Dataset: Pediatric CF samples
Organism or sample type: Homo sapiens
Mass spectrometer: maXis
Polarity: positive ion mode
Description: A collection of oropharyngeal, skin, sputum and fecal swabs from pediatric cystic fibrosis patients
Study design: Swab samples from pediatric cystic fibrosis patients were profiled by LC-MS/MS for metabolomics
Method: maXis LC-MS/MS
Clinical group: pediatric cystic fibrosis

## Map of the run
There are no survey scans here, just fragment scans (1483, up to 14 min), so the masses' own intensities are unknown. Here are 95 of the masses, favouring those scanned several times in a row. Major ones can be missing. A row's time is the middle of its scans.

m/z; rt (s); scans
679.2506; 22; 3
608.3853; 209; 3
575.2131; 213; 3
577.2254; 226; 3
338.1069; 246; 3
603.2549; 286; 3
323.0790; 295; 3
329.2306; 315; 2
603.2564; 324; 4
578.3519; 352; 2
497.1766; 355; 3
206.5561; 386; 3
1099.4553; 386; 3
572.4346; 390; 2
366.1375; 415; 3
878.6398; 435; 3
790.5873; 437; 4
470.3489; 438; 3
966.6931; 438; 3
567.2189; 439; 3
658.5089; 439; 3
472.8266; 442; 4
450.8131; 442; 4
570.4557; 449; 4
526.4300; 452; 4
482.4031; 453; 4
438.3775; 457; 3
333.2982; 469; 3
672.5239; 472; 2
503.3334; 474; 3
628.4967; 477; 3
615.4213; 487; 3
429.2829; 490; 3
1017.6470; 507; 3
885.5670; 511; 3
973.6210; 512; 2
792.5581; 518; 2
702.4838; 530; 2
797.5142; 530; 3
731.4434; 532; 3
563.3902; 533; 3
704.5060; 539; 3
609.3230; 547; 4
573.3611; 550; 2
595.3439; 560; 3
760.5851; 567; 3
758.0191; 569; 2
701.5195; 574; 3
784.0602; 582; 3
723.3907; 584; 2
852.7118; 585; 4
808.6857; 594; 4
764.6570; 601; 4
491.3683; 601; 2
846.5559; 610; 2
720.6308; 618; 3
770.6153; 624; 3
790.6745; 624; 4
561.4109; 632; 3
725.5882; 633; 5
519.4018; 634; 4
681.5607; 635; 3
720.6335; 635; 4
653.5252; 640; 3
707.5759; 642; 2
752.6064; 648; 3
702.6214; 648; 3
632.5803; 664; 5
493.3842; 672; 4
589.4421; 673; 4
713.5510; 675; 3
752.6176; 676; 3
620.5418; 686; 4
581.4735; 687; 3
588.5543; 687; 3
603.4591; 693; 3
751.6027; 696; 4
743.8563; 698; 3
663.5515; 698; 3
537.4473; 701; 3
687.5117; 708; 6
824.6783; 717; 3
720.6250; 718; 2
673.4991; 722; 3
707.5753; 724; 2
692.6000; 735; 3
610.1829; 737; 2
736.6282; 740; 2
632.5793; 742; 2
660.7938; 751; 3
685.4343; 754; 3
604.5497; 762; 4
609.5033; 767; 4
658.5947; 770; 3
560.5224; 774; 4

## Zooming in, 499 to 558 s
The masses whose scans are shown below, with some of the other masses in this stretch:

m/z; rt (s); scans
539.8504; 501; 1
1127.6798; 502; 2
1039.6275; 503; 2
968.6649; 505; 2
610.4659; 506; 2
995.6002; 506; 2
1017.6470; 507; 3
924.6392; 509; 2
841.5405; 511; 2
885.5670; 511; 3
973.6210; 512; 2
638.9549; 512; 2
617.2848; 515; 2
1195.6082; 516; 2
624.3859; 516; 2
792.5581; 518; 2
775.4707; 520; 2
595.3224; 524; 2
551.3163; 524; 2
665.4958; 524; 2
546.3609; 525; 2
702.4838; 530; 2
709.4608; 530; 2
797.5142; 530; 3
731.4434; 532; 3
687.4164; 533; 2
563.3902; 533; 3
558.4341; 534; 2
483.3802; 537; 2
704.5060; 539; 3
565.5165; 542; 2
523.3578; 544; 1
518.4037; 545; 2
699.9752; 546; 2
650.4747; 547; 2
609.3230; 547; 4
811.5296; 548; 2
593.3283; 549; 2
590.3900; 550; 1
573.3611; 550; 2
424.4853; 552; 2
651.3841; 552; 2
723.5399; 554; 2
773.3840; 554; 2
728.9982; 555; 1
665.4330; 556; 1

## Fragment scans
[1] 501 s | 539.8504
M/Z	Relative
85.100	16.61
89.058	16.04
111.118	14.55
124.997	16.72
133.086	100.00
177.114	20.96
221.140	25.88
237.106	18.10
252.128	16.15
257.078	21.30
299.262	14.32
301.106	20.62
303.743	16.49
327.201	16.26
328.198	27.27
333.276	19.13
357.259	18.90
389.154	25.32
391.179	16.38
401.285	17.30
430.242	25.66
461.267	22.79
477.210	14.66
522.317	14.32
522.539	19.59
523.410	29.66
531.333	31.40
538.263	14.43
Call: Low-mass fragments fit 133.086 C6H13O3+, 85.100 C6H13+.

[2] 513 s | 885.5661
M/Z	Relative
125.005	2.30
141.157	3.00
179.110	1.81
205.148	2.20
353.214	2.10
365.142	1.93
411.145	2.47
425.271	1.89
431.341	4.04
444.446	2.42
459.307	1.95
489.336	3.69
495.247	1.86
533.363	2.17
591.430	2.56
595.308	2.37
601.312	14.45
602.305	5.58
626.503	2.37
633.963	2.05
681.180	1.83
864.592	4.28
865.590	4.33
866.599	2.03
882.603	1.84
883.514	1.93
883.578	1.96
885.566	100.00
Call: Unassigned.

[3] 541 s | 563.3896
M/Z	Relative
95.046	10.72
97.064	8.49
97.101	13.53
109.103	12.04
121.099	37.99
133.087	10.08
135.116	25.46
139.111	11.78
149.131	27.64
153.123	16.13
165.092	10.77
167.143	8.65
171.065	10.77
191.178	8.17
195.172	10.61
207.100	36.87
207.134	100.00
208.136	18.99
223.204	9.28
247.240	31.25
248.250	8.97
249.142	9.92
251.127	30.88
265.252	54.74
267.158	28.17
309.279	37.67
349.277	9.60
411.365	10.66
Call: Low-mass fragments fit 167.143 C11H19O+, 97.101 C7H13+.

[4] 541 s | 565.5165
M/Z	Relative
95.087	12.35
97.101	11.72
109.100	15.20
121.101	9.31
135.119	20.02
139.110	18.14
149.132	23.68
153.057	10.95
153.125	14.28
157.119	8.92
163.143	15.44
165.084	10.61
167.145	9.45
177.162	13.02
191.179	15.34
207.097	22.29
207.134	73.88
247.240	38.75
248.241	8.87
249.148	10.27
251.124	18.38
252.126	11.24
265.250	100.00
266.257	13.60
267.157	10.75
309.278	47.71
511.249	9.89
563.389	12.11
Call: Ion formula probably C36H69O4+. A better scan would help confirm this. Much of the strong signal is not assigned to this ion.

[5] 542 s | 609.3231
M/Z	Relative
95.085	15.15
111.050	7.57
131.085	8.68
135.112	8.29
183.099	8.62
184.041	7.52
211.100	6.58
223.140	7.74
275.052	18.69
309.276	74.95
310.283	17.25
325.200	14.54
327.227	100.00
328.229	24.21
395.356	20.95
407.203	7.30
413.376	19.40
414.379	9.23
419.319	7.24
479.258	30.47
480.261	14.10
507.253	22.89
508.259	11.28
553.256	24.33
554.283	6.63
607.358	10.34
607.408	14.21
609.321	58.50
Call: Ion formula probably C30H50NaO11+.
Assigned peaks: 95.085 C7H11+ | 131.085 C10H11+ | 183.099 C8H16NaO3+ | 275.052 C12H12NaO6+ | 309.276 C18H38NaO2+ | 325.200 C18H29O5+ | 327.227 C20H32NaO2+ | 407.203 C20H32NaO7+ | 479.258 C24H40NaO8+ | 507.253 C25H40NaO9+ | 609.321 C30H50NaO11+ (precursor)

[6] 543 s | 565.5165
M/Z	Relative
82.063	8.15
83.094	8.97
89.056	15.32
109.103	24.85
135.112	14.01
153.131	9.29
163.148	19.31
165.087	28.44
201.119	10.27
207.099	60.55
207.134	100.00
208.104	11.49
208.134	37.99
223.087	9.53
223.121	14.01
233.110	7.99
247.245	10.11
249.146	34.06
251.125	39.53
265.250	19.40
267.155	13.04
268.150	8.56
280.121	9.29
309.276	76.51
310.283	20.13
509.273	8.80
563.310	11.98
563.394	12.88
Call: Ion formula probably C36H69O4+. Much of the strong signal is not assigned to this ion.

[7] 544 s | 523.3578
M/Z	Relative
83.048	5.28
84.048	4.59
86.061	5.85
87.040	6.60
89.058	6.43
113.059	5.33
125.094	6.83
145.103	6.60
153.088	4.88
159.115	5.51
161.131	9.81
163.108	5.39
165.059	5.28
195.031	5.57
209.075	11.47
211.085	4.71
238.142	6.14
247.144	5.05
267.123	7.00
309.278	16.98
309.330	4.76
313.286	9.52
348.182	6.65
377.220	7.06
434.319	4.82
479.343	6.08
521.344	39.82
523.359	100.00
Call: Ion formula probably C28H52NaO7+. A better scan would help confirm this.

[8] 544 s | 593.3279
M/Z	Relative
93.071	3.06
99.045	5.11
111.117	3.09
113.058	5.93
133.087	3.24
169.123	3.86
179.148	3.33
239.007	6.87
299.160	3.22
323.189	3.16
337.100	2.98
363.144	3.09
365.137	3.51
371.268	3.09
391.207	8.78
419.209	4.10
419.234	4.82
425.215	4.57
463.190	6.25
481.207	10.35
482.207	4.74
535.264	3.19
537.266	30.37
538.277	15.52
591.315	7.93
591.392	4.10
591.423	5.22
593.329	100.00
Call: Neutral losses: C4H8 to 537.266.

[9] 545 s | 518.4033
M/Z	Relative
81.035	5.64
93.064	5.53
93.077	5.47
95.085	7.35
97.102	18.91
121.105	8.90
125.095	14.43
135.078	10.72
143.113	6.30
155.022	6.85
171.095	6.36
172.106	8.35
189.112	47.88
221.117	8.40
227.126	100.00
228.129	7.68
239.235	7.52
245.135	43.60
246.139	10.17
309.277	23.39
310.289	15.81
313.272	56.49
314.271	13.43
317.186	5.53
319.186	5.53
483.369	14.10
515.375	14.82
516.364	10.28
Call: Ion formula probably C28H56NO7+.
Assigned peaks: 95.085 C7H11+ | 97.102 C7H13+ | 125.095 C8H13O+ | 189.112 C9H17O4+ | 221.117 C13H17O3+ | 227.126 C12H19O4+ | 309.277 C20H37O2+ | 313.272 C19H37O3+ | 483.369 C28H51O6+ loss of H2O + NH3

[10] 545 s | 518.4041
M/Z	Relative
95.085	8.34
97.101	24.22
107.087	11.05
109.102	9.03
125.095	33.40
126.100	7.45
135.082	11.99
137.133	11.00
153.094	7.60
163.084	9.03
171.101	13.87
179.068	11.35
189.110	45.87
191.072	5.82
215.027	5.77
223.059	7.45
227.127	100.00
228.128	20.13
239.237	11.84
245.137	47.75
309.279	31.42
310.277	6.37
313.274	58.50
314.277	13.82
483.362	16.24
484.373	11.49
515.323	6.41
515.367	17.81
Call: Ion formula probably C28H56NO7+.
Assigned peaks: 95.085 C7H11+ | 97.101 C7H13+ | 125.095 C8H13O+ | 137.133 C10H17+ | 171.101 C9H15O3+ | 227.127 C12H19O4+ | 239.237 C16H31O+ | 245.137 C12H21O5+ | 309.279 C20H37O2+ | 313.274 C19H37O3+

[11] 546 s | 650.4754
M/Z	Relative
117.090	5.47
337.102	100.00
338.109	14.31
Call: Ion formula probably C34H69NO8P+. A better scan would help confirm this.
Assigned peaks: 117.090 C6H13O2+ | 337.102 C13H22O8P+

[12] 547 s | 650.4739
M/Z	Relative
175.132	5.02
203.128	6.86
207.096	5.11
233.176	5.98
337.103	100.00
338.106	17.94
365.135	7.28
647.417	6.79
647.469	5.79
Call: Ion formula probably C34H69NO8P+. A better scan would help confirm this.
Assigned peaks: 175.132 C9H19O3+ | 203.128 C10H19O4+ | 337.103 C13H22O8P+

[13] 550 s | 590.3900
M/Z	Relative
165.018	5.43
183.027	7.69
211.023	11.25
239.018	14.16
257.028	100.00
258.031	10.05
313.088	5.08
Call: Ion formula probably C30H56NO10+.
Assigned peaks: 165.018 C8H5O4+ | 183.027 C8H7O5+ | 211.023 C9H7O6+ | 239.018 C10H7O7+ | 257.028 C10H9O8+

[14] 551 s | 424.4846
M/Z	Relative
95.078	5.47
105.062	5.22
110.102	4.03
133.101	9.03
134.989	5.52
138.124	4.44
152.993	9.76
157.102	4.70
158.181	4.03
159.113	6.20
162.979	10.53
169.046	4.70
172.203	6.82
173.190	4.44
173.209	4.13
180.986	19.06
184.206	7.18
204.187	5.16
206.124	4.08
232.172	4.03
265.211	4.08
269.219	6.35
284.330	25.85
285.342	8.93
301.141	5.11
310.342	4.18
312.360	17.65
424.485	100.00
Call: Composition C29H62N+; not identified further. A better scan would help confirm this.

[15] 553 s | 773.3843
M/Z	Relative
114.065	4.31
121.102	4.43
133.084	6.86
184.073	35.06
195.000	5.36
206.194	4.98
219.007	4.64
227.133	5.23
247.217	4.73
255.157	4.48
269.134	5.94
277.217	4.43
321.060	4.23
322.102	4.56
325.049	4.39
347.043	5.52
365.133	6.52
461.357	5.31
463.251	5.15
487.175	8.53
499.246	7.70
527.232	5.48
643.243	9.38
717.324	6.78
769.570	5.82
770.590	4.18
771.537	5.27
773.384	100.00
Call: Neutral losses: C4H8 to 717.324. Low-mass fragments fit 114.065 C4H8N3O+.

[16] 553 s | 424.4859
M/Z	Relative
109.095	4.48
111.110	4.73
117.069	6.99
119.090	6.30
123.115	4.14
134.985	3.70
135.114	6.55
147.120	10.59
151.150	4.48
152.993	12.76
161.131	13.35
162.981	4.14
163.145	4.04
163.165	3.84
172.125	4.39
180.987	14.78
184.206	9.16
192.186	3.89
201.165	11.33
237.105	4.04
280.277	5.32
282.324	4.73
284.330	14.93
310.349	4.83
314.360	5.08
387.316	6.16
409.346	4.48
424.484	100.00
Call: Low-mass fragments fit 161.131 C12H17+, 117.069 C9H9+.

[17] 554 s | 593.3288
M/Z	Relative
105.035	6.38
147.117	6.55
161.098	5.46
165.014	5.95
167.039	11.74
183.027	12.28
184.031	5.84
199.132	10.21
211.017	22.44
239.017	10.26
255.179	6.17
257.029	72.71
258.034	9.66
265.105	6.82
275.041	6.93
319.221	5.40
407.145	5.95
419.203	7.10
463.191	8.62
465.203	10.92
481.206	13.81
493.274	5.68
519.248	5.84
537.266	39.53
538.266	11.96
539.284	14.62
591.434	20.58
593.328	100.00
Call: Neutral losses: C4H8 to 537.266.

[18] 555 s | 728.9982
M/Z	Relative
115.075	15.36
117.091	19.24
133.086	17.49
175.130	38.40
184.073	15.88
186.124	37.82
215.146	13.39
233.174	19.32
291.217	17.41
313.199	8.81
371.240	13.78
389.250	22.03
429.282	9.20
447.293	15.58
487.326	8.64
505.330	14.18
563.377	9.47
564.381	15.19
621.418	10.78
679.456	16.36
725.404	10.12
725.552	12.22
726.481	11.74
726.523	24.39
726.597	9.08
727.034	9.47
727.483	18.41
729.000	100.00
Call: Low-mass fragments fit 133.086 C6H13O3+, 117.091 C6H13O2+.

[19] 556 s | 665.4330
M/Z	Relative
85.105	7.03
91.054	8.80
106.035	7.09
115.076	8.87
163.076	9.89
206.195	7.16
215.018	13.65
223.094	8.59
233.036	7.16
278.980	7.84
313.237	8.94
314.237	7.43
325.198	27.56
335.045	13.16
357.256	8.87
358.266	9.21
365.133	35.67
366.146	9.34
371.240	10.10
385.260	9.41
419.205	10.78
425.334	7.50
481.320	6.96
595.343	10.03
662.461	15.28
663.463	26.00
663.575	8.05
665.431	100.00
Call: Low-mass fragments fit 115.076 C6H11O2+, 91.054 C7H7+.

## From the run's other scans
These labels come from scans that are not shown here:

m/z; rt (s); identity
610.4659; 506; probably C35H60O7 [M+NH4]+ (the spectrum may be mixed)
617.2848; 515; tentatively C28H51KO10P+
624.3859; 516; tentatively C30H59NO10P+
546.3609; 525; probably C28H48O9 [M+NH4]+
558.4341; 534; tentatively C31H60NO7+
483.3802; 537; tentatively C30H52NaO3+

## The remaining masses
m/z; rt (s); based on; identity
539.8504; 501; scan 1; not assigned
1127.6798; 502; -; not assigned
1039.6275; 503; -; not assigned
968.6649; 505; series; likely an ethoxylated polymer, in a series 44.026 Da apart in neutral mass
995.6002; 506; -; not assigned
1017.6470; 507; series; likely an ethoxylated polymer, in a series 44.026 Da apart in neutral mass
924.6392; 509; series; likely an ethoxylated polymer, in a series 44.026 Da apart in neutral mass
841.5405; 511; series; likely an ethoxylated polymer, in a series 44.026 Da apart in neutral mass
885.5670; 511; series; likely an ethoxylated polymer, in a series 44.026 Da apart in neutral mass
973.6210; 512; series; likely an ethoxylated polymer, in a series 44.026 Da apart in neutral mass
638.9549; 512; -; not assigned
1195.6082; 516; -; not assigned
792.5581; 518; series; likely an ethoxylated polymer, in a series 44.026 Da apart in neutral mass
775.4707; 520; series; likely an ethoxylated polymer, in a series 44.026 Da apart in neutral mass
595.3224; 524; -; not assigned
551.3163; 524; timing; probably [M+Na]+ of the molecule that gives 546.3609 (C28H48O9)
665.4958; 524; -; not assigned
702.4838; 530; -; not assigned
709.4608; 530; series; likely an ethoxylated polymer, in a series 44.026 Da apart in neutral mass
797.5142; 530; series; likely an ethoxylated polymer, in a series 44.026 Da apart in neutral mass
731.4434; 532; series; likely an ethoxylated polymer, in a series 44.026 Da apart in neutral mass
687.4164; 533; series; likely an ethoxylated polymer, in a series 44.026 Da apart in neutral mass
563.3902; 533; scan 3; not assigned
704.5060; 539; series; likely an ethoxylated polymer, in a series 44.026 Da apart in neutral mass
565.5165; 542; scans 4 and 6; tentatively C36H69O4+ (the spectrum may be mixed)
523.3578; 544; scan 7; tentatively C28H52NaO7+
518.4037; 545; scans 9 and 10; tentatively C28H56NO7+
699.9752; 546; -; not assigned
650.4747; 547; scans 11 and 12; tentatively C34H69NO8P+
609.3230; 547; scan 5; tentatively C30H50NaO11+
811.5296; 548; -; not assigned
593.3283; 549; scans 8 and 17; not assigned
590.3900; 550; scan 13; tentatively C30H56NO10+
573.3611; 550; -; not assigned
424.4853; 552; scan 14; probably C29H62N+
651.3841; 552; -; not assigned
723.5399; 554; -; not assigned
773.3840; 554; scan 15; not assigned
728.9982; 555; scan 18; not assigned
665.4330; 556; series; likely an ethoxylated polymer, in a series 44.026 Da apart in neutral mass

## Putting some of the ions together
- At 525 s, 2 masses probably come from one molecule, C28H48O9: 546.3609 [M+NH4]+ and 551.3163 [M+Na]+.